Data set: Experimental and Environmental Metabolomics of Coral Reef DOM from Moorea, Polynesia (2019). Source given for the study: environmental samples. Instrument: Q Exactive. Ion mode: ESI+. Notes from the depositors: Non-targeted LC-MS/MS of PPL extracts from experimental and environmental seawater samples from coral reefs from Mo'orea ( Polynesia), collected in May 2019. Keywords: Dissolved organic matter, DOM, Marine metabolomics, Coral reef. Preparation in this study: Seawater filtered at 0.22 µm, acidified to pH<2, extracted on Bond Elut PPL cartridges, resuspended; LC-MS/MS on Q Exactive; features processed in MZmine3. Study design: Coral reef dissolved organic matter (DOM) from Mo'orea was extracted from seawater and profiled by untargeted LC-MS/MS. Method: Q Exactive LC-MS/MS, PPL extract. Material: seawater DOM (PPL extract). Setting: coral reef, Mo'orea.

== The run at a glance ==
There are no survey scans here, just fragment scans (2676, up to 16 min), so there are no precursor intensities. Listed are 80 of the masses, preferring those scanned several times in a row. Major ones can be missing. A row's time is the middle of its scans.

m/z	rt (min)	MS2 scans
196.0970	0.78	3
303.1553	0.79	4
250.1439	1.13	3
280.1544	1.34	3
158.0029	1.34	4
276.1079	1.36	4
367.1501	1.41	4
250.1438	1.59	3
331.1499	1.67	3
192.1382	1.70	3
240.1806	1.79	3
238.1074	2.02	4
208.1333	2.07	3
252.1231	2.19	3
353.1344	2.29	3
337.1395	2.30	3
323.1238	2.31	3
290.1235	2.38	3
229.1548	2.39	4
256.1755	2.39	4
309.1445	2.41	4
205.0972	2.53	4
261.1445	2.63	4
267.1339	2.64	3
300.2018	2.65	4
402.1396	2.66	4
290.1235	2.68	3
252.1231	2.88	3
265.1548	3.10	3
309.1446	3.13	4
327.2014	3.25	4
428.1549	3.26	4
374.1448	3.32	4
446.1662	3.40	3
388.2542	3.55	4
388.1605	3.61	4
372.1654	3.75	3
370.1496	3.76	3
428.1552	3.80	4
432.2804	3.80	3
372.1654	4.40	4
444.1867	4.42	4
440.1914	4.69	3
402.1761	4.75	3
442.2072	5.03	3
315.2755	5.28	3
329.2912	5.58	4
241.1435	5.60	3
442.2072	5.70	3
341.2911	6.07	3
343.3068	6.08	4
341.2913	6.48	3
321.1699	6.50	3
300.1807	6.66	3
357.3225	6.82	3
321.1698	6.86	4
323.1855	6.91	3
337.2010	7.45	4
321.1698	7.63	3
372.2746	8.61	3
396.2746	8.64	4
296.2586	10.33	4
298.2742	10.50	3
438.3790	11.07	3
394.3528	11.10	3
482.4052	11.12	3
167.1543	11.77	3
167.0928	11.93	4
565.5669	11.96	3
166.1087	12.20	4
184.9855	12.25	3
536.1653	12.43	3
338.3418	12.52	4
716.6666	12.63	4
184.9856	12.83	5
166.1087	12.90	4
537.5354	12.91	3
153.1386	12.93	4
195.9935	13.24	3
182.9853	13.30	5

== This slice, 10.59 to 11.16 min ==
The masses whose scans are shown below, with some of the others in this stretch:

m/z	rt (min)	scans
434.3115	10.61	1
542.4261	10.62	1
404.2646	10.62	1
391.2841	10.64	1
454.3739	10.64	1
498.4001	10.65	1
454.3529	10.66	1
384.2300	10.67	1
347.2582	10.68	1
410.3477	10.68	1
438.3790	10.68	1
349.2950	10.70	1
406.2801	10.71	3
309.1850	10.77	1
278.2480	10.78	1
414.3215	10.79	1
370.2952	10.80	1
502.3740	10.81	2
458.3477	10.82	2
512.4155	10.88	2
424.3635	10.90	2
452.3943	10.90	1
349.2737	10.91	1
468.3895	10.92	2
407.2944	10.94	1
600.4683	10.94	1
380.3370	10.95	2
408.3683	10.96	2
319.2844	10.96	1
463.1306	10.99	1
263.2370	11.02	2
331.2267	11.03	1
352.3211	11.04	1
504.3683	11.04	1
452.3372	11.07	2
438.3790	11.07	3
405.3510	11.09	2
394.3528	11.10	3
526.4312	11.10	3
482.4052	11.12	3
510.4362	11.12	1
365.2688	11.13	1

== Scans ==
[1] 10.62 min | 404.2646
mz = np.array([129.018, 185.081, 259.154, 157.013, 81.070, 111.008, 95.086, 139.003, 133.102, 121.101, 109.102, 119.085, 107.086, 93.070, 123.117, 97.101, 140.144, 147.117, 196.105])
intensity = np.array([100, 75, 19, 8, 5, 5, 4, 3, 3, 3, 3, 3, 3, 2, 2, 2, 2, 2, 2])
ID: C20H38NO7+; most likely C20H34O7 as [M+NH4]+. No structure assigned. Estimated probability 0.84. Class: Carboxylic acids and derivatives.
Peak formulas, by exact mass:
- 259.154 = C13H23O5+
- 185.081 = C9H13O4+
- 157.013 = C6H5O5+
- 129.018 = C5H5O4+
- 111.008 = C5H3O3+
- 81.070 = C6H9+

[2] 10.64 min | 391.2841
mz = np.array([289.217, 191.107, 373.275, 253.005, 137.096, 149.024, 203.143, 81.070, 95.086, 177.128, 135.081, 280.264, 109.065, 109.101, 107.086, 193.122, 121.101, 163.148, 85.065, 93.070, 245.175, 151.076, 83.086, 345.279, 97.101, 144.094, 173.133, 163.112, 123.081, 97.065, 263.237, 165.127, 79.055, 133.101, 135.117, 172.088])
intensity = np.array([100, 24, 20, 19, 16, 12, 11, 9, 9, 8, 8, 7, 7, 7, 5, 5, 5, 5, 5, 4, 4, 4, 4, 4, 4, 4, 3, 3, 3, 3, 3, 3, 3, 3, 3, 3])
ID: The ion is C24H39O4+. Estimated probability 0.99.
Peak formulas, by exact mass:
- 373.275 = C24H37O3+ loss of H2O
- 289.217 = C19H29O2+
- 245.175 = C13H25O4+
- 203.143 = C14H19O+
- 193.122 = C12H17O2+
- 191.107 = C12H15O2+
- 177.128 = C12H17O+
- 163.148 = C12H19+
- 151.076 = C9H11O2+
- 149.024 = C8H5O3+
- 137.096 = C9H13O+
- 135.081 = C9H11O+
- 121.101 = C9H13+
- 109.101 = C8H13+
- 109.065 = C7H9O+
- 107.086 = C8H11+
- 95.086 = C7H11+
- 93.070 = C7H9+
- 85.065 = C5H9O+
- 81.070 = C6H9+

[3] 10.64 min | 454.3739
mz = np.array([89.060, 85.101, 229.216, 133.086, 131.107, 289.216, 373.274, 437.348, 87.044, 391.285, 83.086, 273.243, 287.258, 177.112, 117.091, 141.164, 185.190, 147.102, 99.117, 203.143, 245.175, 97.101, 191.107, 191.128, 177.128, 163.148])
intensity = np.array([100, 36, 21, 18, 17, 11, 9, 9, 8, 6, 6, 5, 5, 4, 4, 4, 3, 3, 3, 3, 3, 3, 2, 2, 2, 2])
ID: [M+NH4]+ of C23H48O7; a weak lead is CCCCCCCCCCCOCCOCCOCCOCCOCCOCCO or something close to it. Estimated probability 0.51. Class: Organooxygen compounds.
Peak formulas, by exact mass:
- 437.348 = C23H49O7+ loss of NH3
- 229.216 = C14H29O2+
- 177.112 = C8H17O4+
- 133.086 = C6H13O3+
- 131.107 = C7H15O2+
- 117.091 = C6H13O2+
- 89.060 = C4H9O2+
- 87.044 = C4H7O2+
- 85.101 = C6H13+
- 83.086 = C6H11+

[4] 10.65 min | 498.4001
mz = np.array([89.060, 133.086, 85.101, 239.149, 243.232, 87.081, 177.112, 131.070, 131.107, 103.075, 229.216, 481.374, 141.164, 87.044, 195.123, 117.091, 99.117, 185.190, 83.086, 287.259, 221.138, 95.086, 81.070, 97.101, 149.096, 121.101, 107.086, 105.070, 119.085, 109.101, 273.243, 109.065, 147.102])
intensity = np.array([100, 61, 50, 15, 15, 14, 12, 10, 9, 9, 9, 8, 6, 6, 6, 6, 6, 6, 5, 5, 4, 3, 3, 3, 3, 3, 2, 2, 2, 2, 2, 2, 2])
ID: [M+NH4]+ of C25H52O8; a weak lead is CCCCCCCCCCCOCCOCCOCCOCCOCCOCCOCCO or something close to it. Estimated probability 0.50. Class: Organooxygen compounds.
Peak formulas, by exact mass:
- 481.374 = C25H53O8+ loss of NH3
- 243.232 = C15H31O2+
- 239.149 = C10H23O6+
- 229.216 = C14H29O2+
- 221.138 = C10H21O5+
- 195.123 = C8H19O5+
- 185.190 = C12H25O+
- 177.112 = C8H17O4+
- 141.164 = C10H21+
- 133.086 = C6H13O3+
- 131.107 = C7H15O2+
- 131.070 = C6H11O3+
- 117.091 = C6H13O2+
- 103.075 = C5H11O2+
- 99.117 = C7H15+
- 89.060 = C4H9O2+
- 87.081 = C5H11O+
- 87.044 = C4H7O2+
- 85.101 = C6H13+
- 83.086 = C6H11+

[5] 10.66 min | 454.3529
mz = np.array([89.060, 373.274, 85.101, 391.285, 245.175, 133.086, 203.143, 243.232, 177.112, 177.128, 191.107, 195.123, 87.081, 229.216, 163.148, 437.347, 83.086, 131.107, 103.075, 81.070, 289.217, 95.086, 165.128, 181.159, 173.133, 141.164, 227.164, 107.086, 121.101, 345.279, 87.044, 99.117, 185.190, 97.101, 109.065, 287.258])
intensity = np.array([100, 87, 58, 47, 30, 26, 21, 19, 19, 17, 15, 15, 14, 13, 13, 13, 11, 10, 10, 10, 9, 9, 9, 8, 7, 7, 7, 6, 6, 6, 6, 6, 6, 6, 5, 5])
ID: Ion formula probably C26H48NO5+. This scan alone may not settle the call. Estimated probability 0.80.
Peak formulas, by exact mass:
- 391.285 = C24H39O4+
- 373.274 = C24H37O3+
- 345.279 = C23H37O2+
- 287.258 = C17H35O3+
- 245.175 = C13H25O4+
- 243.232 = C15H31O2+
- 229.216 = C14H29O2+
- 227.164 = C13H23O3+
- 203.143 = C14H19O+
- 195.123 = C8H19O5+
- 191.107 = C12H15O2+
- 185.190 = C12H25O+
- 181.159 = C12H21O+
- 177.128 = C12H17O+
- 173.133 = C13H17+
- 165.128 = C11H17O+
- 163.148 = C12H19+
- 141.164 = C10H21+
- 131.107 = C7H15O2+
- 121.101 = C9H13+
- 109.065 = C7H9O+
- 107.086 = C8H11+
- 103.075 = C5H11O2+
- 99.117 = C7H15+
- 97.101 = C7H13+
- 95.086 = C7H11+
- 87.081 = C5H11O+
- 87.044 = C4H7O2+
- 85.101 = C6H13+
- 83.086 = C6H11+
- 81.070 = C6H9+

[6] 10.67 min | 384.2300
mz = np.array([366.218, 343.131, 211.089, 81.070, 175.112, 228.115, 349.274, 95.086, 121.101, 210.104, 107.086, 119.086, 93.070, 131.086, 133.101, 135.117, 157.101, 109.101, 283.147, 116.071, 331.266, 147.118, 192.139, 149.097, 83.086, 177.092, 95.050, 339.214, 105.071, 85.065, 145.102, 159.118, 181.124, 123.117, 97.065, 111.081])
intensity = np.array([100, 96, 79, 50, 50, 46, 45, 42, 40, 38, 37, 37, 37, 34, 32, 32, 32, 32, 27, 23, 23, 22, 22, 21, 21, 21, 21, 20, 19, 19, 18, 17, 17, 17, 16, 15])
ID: Ion formula probably C21H35ClNO3+. Estimated probability 0.54.
Chance of each structure for C21H34ClNO3 [M+H]+:
- CC(C)(C)C=CCCC(=O)NCCC(=CCl)C1C(=O)C(C)(C)CCC1O (in silico) 10%
- something else 90%
Peak formulas, by exact mass:
- 228.115 = C12H19ClNO+
- 211.089 = C12H16ClO+
- 210.104 = C12H17ClN+
- 177.092 = C11H13O2+
- 175.112 = C12H15O+
- 159.118 = C12H15+
- 157.101 = C12H13+
- 149.097 = C10H13O+
- 147.118 = C11H15+
- 145.102 = C11H13+
- 135.117 = C10H15+
- 133.101 = C10H13+
- 131.086 = C10H11+
- 123.117 = C9H15+
- 121.101 = C9H13+
- 119.086 = C9H11+
- 116.071 = C5H10NO2+
- 111.081 = C7H11O+
- 109.101 = C8H13+
- 107.086 = C8H11+
- 105.071 = C8H9+
- 97.065 = C6H9O+
- 95.086 = C7H11+
- 95.050 = C6H7O+
- 93.070 = C7H9+
- 85.065 = C5H9O+
- 83.086 = C6H11+
- 81.070 = C6H9+

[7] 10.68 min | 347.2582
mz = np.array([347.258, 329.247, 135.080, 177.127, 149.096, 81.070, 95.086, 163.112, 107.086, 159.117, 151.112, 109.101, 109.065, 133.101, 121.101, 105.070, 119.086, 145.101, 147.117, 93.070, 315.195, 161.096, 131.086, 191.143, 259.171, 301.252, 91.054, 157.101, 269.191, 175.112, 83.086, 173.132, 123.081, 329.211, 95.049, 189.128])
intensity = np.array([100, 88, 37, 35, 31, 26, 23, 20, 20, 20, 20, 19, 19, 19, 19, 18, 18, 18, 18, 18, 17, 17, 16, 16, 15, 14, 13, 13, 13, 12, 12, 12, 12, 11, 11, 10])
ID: The ion is C22H35O3+. Estimated probability 1.00.
Peak formulas, by exact mass:
- 347.258 = C22H35O3+ (precursor)
- 329.247 = C22H33O2+ loss of H2O
- 301.252 = C21H33O+ loss of CH2O2
- 269.191 = C19H25O+
- 191.143 = C13H19O+
- 189.128 = C13H17O+
- 177.127 = C12H17O+
- 175.112 = C12H15O+
- 173.132 = C13H17+
- 163.112 = C11H15O+
- 161.096 = C11H13O+
- 159.117 = C12H15+
- 157.101 = C12H13+
- 151.112 = C10H15O+
- 149.096 = C10H13O+
- 147.117 = C11H15+
- 145.101 = C11H13+
- 135.080 = C9H11O+
- 133.101 = C10H13+
- 131.086 = C10H11+
- 123.081 = C8H11O+
- 121.101 = C9H13+
- 119.086 = C9H11+
- 109.101 = C8H13+
- 109.065 = C7H9O+
- 107.086 = C8H11+
- 105.070 = C8H9+
- 95.086 = C7H11+
- 95.049 = C6H7O+
- 93.070 = C7H9+
- 91.054 = C7H7+
- 83.086 = C6H11+
- 81.070 = C6H9+

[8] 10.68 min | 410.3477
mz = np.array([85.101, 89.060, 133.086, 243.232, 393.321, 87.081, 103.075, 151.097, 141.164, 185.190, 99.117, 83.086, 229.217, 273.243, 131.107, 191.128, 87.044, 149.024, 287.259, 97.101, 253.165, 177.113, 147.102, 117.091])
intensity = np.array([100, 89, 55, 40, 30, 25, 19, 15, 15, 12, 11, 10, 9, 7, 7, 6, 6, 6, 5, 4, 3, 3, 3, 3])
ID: [M+NH4]+ of C21H44O6; a weak lead is 2-[2-[2-[2-(2-undecoxyethoxy)ethoxy]ethoxy]ethoxy]ethanol, CCCCCCCCCCCOCCOCCOCCOCCOCCO or something close to it. Estimated probability 0.50.
Peak formulas, by exact mass:
- 393.321 = C21H45O6+ loss of NH3
- 191.128 = C9H19O4+
- 185.190 = C12H25O+
- 151.097 = C6H15O4+
- 141.164 = C10H21+
- 131.107 = C7H15O2+
- 103.075 = C5H11O2+
- 99.117 = C7H15+
- 87.081 = C5H11O+
- 87.044 = C4H7O2+
- 85.101 = C6H13+
- 83.086 = C6H11+

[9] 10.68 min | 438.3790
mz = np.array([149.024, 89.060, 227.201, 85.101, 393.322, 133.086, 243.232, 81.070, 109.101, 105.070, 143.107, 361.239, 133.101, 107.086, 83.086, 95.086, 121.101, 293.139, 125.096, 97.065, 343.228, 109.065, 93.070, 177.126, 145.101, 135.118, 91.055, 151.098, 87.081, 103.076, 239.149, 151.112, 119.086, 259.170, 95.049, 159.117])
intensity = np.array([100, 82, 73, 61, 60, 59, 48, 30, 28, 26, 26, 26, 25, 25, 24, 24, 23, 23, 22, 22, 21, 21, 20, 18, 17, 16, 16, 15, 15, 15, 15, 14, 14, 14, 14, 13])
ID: C23H52NO6+; most likely C23H48O6 as [M+NH4]+. No structure assigned. Estimated probability 0.71.
Peak formulas, by exact mass:
- 393.322 = C21H45O6+ loss of C2H7N
- 239.149 = C10H23O6+
- 227.201 = C14H27O2+
- 159.117 = C12H15+
- 151.112 = C10H15O+
- 151.098 = C6H15O4+
- 145.101 = C11H13+
- 143.107 = C8H15O2+
- 135.118 = C10H15+
- 133.101 = C10H13+
- 125.096 = C8H13O+
- 121.101 = C9H13+
- 119.086 = C9H11+
- 109.101 = C8H13+
- 109.065 = C7H9O+
- 107.086 = C8H11+
- 105.070 = C8H9+
- 103.076 = C5H11O2+
- 97.065 = C6H9O+
- 95.086 = C7H11+
- 95.049 = C6H7O+
- 93.070 = C7H9+
- 91.055 = C7H7+
- 87.081 = C5H11O+
- 85.101 = C6H13+
- 83.086 = C6H11+
- 81.070 = C6H9+

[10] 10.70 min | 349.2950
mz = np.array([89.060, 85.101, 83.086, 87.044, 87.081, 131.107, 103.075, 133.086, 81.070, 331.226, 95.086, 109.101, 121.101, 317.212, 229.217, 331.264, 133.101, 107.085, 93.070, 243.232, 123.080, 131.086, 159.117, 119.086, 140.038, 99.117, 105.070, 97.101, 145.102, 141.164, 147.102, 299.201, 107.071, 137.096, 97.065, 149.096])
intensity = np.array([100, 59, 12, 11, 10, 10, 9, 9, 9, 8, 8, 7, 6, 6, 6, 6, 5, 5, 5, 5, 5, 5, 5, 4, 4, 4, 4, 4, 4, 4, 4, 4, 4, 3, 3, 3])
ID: C19H41O5+; most likely C19H40O5 as [M+H]+. No structure assigned. Estimated probability 0.93. Class: Organooxygen compounds.
Chance of each structure for C19H40O5 [M+H]+:
- CCCCCCCCCCOCCOCCOCCOCC(C)O (in silico) 8%
- CCCCCCCCCCOCC(C)OCCOCCOCCO (in silico) 3%
- CCCCCCCCCCOCCOCCOCCOCCCO (in silico) 3%
- something else 86%
Peak formulas, by exact mass:
- 243.232 = C15H31O2+
- 229.217 = C14H29O2+
- 159.117 = C12H15+
- 133.101 = C10H13+
- 131.107 = C7H15O2+
- 131.086 = C10H11+
- 123.080 = C8H11O+
- 121.101 = C9H13+
- 119.086 = C9H11+
- 109.101 = C8H13+
- 107.085 = C8H11+
- 105.070 = C8H9+
- 103.075 = C5H11O2+
- 99.117 = C7H15+
- 97.101 = C7H13+
- 95.086 = C7H11+
- 93.070 = C7H9+
- 87.081 = C5H11O+
- 87.044 = C4H7O2+
- 85.101 = C6H13+
- 83.086 = C6H11+
- 81.070 = C6H9+

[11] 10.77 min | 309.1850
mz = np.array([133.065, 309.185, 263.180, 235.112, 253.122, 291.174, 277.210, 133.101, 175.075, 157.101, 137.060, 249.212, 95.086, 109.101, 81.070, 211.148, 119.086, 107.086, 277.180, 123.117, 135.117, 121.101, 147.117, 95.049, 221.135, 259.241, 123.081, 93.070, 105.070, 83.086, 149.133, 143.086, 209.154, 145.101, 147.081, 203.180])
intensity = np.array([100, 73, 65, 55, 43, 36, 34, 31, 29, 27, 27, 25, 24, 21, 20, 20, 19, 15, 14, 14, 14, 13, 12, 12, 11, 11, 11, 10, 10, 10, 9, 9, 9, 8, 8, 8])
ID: The ion is C21H25O2+. Estimated probability 0.98.
Peak formulas, by exact mass:
- 309.185 = C21H25O2+ (precursor)
- 263.180 = C20H23+ loss of CH2O2
- 253.122 = C17H17O2+ loss of C4H8
- 235.112 = C17H15O+ loss of C4H10O
- 211.148 = C16H19+ loss of C5H6O2
- 209.154 = C13H21O2+
- 175.075 = C11H11O2+
- 157.101 = C12H13+
- 149.133 = C11H17+
- 147.117 = C11H15+
- 147.081 = C10H11O+
- 145.101 = C11H13+
- 143.086 = C11H11+
- 137.060 = C8H9O2+
- 135.117 = C10H15+
- 133.101 = C10H13+
- 133.065 = C9H9O+
- 123.117 = C9H15+
- 123.081 = C8H11O+
- 121.101 = C9H13+
- 119.086 = C9H11+
- 109.101 = C8H13+
- 107.086 = C8H11+
- 105.070 = C8H9+
- 95.086 = C7H11+
- 95.049 = C6H7O+
- 93.070 = C7H9+
- 83.086 = C6H11+
- 81.070 = C6H9+

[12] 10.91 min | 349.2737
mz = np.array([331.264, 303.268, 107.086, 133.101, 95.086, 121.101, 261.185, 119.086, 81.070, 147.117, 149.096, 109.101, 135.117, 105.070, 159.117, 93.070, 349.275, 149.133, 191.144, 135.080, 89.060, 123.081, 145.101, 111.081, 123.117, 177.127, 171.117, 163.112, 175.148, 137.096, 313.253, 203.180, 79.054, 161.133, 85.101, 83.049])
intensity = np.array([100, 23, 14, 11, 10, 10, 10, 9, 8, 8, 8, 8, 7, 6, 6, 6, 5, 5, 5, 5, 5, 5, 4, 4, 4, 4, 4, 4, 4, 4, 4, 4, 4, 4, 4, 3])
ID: The ion is C22H37O3+. Estimated probability 1.00.
Chance of each structure for C22H36O3 [M+H]+:
- CC=Cc1oc(CCCCCCCCCCCCC(=O)O)c(C)c1C (in silico) 6%
- CCCC=Cc1oc(CCCCCCCCCCC(=O)O)c(C)c1C 6%
- something else 88%
Peak formulas, by exact mass:
- 349.275 = C22H37O3+ (precursor)
- 331.264 = C22H35O2+ loss of H2O
- 313.253 = C22H33O+ loss of 2 H2O
- 303.268 = C21H35O+ loss of CH2O2
- 261.185 = C17H25O2+ loss of C5H12O
- 191.144 = C13H19O+
- 177.127 = C12H17O+
- 175.148 = C13H19+
- 171.117 = C13H15+
- 163.112 = C11H15O+
- 159.117 = C12H15+
- 149.133 = C11H17+
- 149.096 = C10H13O+
- 147.117 = C11H15+
- 145.101 = C11H13+
- 137.096 = C9H13O+
- 135.117 = C10H15+
- 135.080 = C9H11O+
- 133.101 = C10H13+
- 123.117 = C9H15+
- 123.081 = C8H11O+
- 121.101 = C9H13+
- 119.086 = C9H11+
- 111.081 = C7H11O+
- 109.101 = C8H13+
- 107.086 = C8H11+
- 105.070 = C8H9+
- 95.086 = C7H11+
- 93.070 = C7H9+
- 81.070 = C6H9+

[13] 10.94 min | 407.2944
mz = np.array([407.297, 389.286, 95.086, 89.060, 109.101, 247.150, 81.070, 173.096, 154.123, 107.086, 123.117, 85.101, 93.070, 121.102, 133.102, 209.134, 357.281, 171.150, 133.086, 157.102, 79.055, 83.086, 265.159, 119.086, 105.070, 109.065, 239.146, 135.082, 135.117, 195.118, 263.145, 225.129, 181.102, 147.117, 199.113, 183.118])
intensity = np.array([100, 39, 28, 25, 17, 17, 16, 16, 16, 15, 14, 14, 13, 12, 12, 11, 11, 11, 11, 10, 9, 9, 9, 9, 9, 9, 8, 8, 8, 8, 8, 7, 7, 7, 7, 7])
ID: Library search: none. Formula: undetermined. Low-mass fragments fit 154.123 C9H16NO+, 135.117 C10H15+, 133.102 C10H13+, 133.086 C6H13O3+, 123.117 C9H15+, 121.102 C9H13+, 119.086 C9H11+, 109.101 C8H13+, 107.086 C8H11+, 105.070 C8H9+, 95.086 C7H11+, 93.070 C7H9+, 89.060 C4H9O2+, 85.101 C6H13+, 81.070 C6H9+, 79.055 C6H7+. Often a marker: 133.086 (polyethylene glycol unit), 89.060 (polyethylene glycol unit); isomers are possible.

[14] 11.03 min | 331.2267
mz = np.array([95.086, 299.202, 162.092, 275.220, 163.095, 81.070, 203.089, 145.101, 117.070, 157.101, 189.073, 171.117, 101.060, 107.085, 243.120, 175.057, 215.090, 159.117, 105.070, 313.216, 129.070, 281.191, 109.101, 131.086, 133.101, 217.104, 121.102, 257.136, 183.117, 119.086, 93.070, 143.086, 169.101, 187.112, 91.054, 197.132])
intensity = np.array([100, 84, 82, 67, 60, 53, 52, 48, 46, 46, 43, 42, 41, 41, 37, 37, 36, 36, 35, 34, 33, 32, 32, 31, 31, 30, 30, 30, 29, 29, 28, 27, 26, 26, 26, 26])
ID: The ion is C21H31O3+. Estimated probability 1.00.
Peak formulas, by exact mass:
- 313.216 = C21H29O2+ loss of H2O
- 299.202 = C20H27O2+ loss of CH4O
- 281.191 = C20H25O+
- 197.132 = C15H17+
- 187.112 = C13H15O+
- 183.117 = C14H15+
- 171.117 = C13H15+
- 169.101 = C13H13+
- 159.117 = C12H15+
- 157.101 = C12H13+
- 145.101 = C11H13+
- 143.086 = C11H11+
- 133.101 = C10H13+
- 131.086 = C10H11+
- 129.070 = C10H9+
- 121.102 = C9H13+
- 119.086 = C9H11+
- 117.070 = C9H9+
- 109.101 = C8H13+
- 107.085 = C8H11+
- 105.070 = C8H9+
- 101.060 = C5H9O2+
- 95.086 = C7H11+
- 93.070 = C7H9+
- 91.054 = C7H7+
- 81.070 = C6H9+

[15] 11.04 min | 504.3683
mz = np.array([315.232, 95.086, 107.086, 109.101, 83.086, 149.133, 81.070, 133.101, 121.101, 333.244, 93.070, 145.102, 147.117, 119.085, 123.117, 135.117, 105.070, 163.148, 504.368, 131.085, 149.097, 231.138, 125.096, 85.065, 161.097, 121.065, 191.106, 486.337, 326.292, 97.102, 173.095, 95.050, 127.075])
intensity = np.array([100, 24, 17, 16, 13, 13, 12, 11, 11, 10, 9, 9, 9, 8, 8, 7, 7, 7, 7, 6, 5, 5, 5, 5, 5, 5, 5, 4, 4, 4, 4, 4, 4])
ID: The ion is C30H50NO5+. Estimated probability 0.96.
Peak formulas, by exact mass:
- 504.368 = C30H50NO5+ (precursor)
- 315.232 = C21H31O2+
- 231.138 = C15H19O2+
- 191.106 = C12H15O2+
- 163.148 = C12H19+
- 161.097 = C11H13O+
- 149.133 = C11H17+
- 149.097 = C10H13O+
- 147.117 = C11H15+
- 145.102 = C11H13+
- 135.117 = C10H15+
- 133.101 = C10H13+
- 131.085 = C10H11+
- 125.096 = C8H13O+
- 123.117 = C9H15+
- 121.101 = C9H13+
- 121.065 = C8H9O+
- 119.085 = C9H11+
- 109.101 = C8H13+
- 107.086 = C8H11+
- 105.070 = C8H9+
- 97.102 = C7H13+
- 95.086 = C7H11+
- 93.070 = C7H9+
- 85.065 = C5H9O+
- 83.086 = C6H11+
- 81.070 = C6H9+

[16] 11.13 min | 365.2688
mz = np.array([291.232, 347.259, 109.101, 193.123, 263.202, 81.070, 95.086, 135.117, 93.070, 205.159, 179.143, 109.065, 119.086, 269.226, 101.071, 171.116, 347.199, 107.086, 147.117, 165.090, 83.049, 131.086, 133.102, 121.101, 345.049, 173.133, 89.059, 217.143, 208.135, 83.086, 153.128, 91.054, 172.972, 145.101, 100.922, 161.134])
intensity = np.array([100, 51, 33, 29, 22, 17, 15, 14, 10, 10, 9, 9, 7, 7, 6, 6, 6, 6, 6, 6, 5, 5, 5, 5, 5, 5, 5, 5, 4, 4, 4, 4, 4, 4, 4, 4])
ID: C22H37O4+; most likely C22H36O4 as [M+H]+. No structure assigned. Estimated probability 0.71.
Peak formulas, by exact mass:
- 347.259 = C22H35O3+ loss of H2O
- 291.232 = C19H31O2+ loss of C3H6O2
- 269.226 = C20H29+
- 263.202 = C17H27O2+
- 217.143 = C11H21O4+
- 205.159 = C14H21O+
- 193.123 = C12H17O2+
- 179.143 = C12H19O+
- 173.133 = C13H17+
- 171.116 = C13H15+
- 165.090 = C10H13O2+
- 153.128 = C10H17O+
- 147.117 = C11H15+
- 145.101 = C11H13+
- 135.117 = C10H15+
- 133.102 = C10H13+
- 131.086 = C10H11+
- 121.101 = C9H13+
- 119.086 = C9H11+
- 109.101 = C8H13+
- 109.065 = C7H9O+
- 107.086 = C8H11+
- 95.086 = C7H11+
- 93.070 = C7H9+
- 91.054 = C7H7+
- 83.086 = C6H11+
- 83.049 = C5H7O+
- 81.070 = C6H9+

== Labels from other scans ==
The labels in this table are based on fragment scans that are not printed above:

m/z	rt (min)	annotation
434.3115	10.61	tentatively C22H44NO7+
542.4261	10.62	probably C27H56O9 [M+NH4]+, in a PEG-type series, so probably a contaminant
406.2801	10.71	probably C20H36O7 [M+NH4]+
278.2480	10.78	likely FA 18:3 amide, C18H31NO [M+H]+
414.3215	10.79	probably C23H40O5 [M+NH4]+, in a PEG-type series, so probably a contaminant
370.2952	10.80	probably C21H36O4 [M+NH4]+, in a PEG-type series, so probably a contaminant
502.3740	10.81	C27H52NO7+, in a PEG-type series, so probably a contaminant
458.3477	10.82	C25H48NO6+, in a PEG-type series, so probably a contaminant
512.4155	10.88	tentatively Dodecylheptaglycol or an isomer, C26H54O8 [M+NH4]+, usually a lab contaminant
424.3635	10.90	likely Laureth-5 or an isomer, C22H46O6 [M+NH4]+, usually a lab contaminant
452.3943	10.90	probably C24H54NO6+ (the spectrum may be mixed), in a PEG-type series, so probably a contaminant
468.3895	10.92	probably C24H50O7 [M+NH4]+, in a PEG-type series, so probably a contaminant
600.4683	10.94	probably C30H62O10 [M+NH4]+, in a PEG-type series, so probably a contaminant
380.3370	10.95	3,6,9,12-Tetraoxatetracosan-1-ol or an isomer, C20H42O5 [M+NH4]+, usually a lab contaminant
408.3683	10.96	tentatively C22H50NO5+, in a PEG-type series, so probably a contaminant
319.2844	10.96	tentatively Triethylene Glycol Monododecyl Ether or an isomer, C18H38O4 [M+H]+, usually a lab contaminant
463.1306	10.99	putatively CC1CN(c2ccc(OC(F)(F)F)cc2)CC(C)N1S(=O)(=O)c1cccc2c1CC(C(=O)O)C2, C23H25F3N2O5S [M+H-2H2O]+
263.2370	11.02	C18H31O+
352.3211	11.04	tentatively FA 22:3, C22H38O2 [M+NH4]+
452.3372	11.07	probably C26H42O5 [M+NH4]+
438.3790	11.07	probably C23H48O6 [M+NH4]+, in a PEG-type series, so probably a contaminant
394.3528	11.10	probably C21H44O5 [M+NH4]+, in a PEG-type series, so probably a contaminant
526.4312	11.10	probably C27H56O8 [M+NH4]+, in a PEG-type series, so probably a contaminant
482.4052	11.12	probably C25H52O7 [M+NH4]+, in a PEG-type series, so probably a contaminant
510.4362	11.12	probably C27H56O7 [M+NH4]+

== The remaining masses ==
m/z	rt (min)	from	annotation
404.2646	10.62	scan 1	probably C20H34O7 [M+NH4]+
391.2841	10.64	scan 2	C24H39O4+
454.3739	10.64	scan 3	tentatively CCCCCCCCCCCOCCOCCOCCOCCOCCOCCO or an isomer, C23H48O7 [M+NH4]+, usually a lab contaminant
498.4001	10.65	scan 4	tentatively CCCCCCCCCCCOCCOCCOCCOCCOCCOCCOCCO or an isomer, C25H52O8 [M+NH4]+, usually a lab contaminant
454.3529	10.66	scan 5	tentatively C26H48NO5+
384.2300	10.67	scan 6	tentatively C21H35ClNO3+
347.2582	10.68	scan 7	C22H35O3+
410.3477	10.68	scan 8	tentatively 2-[2-[2-[2-(2-undecoxyethoxy)ethoxy]ethoxy]ethoxy]ethanol or an isomer, C21H44O6 [M+NH4]+, usually a lab contaminant
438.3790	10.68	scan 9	probably C23H48O6 [M+NH4]+, in a PEG-type series, so probably a contaminant
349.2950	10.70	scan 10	probably C19H40O5 [M+H]+
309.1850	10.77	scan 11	C21H25O2+
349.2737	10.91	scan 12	C22H37O3+
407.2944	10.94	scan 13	unassigned
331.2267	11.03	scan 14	C21H31O3+
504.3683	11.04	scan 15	C30H50NO5+
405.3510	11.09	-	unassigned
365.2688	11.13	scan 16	probably C22H36O4 [M+H]+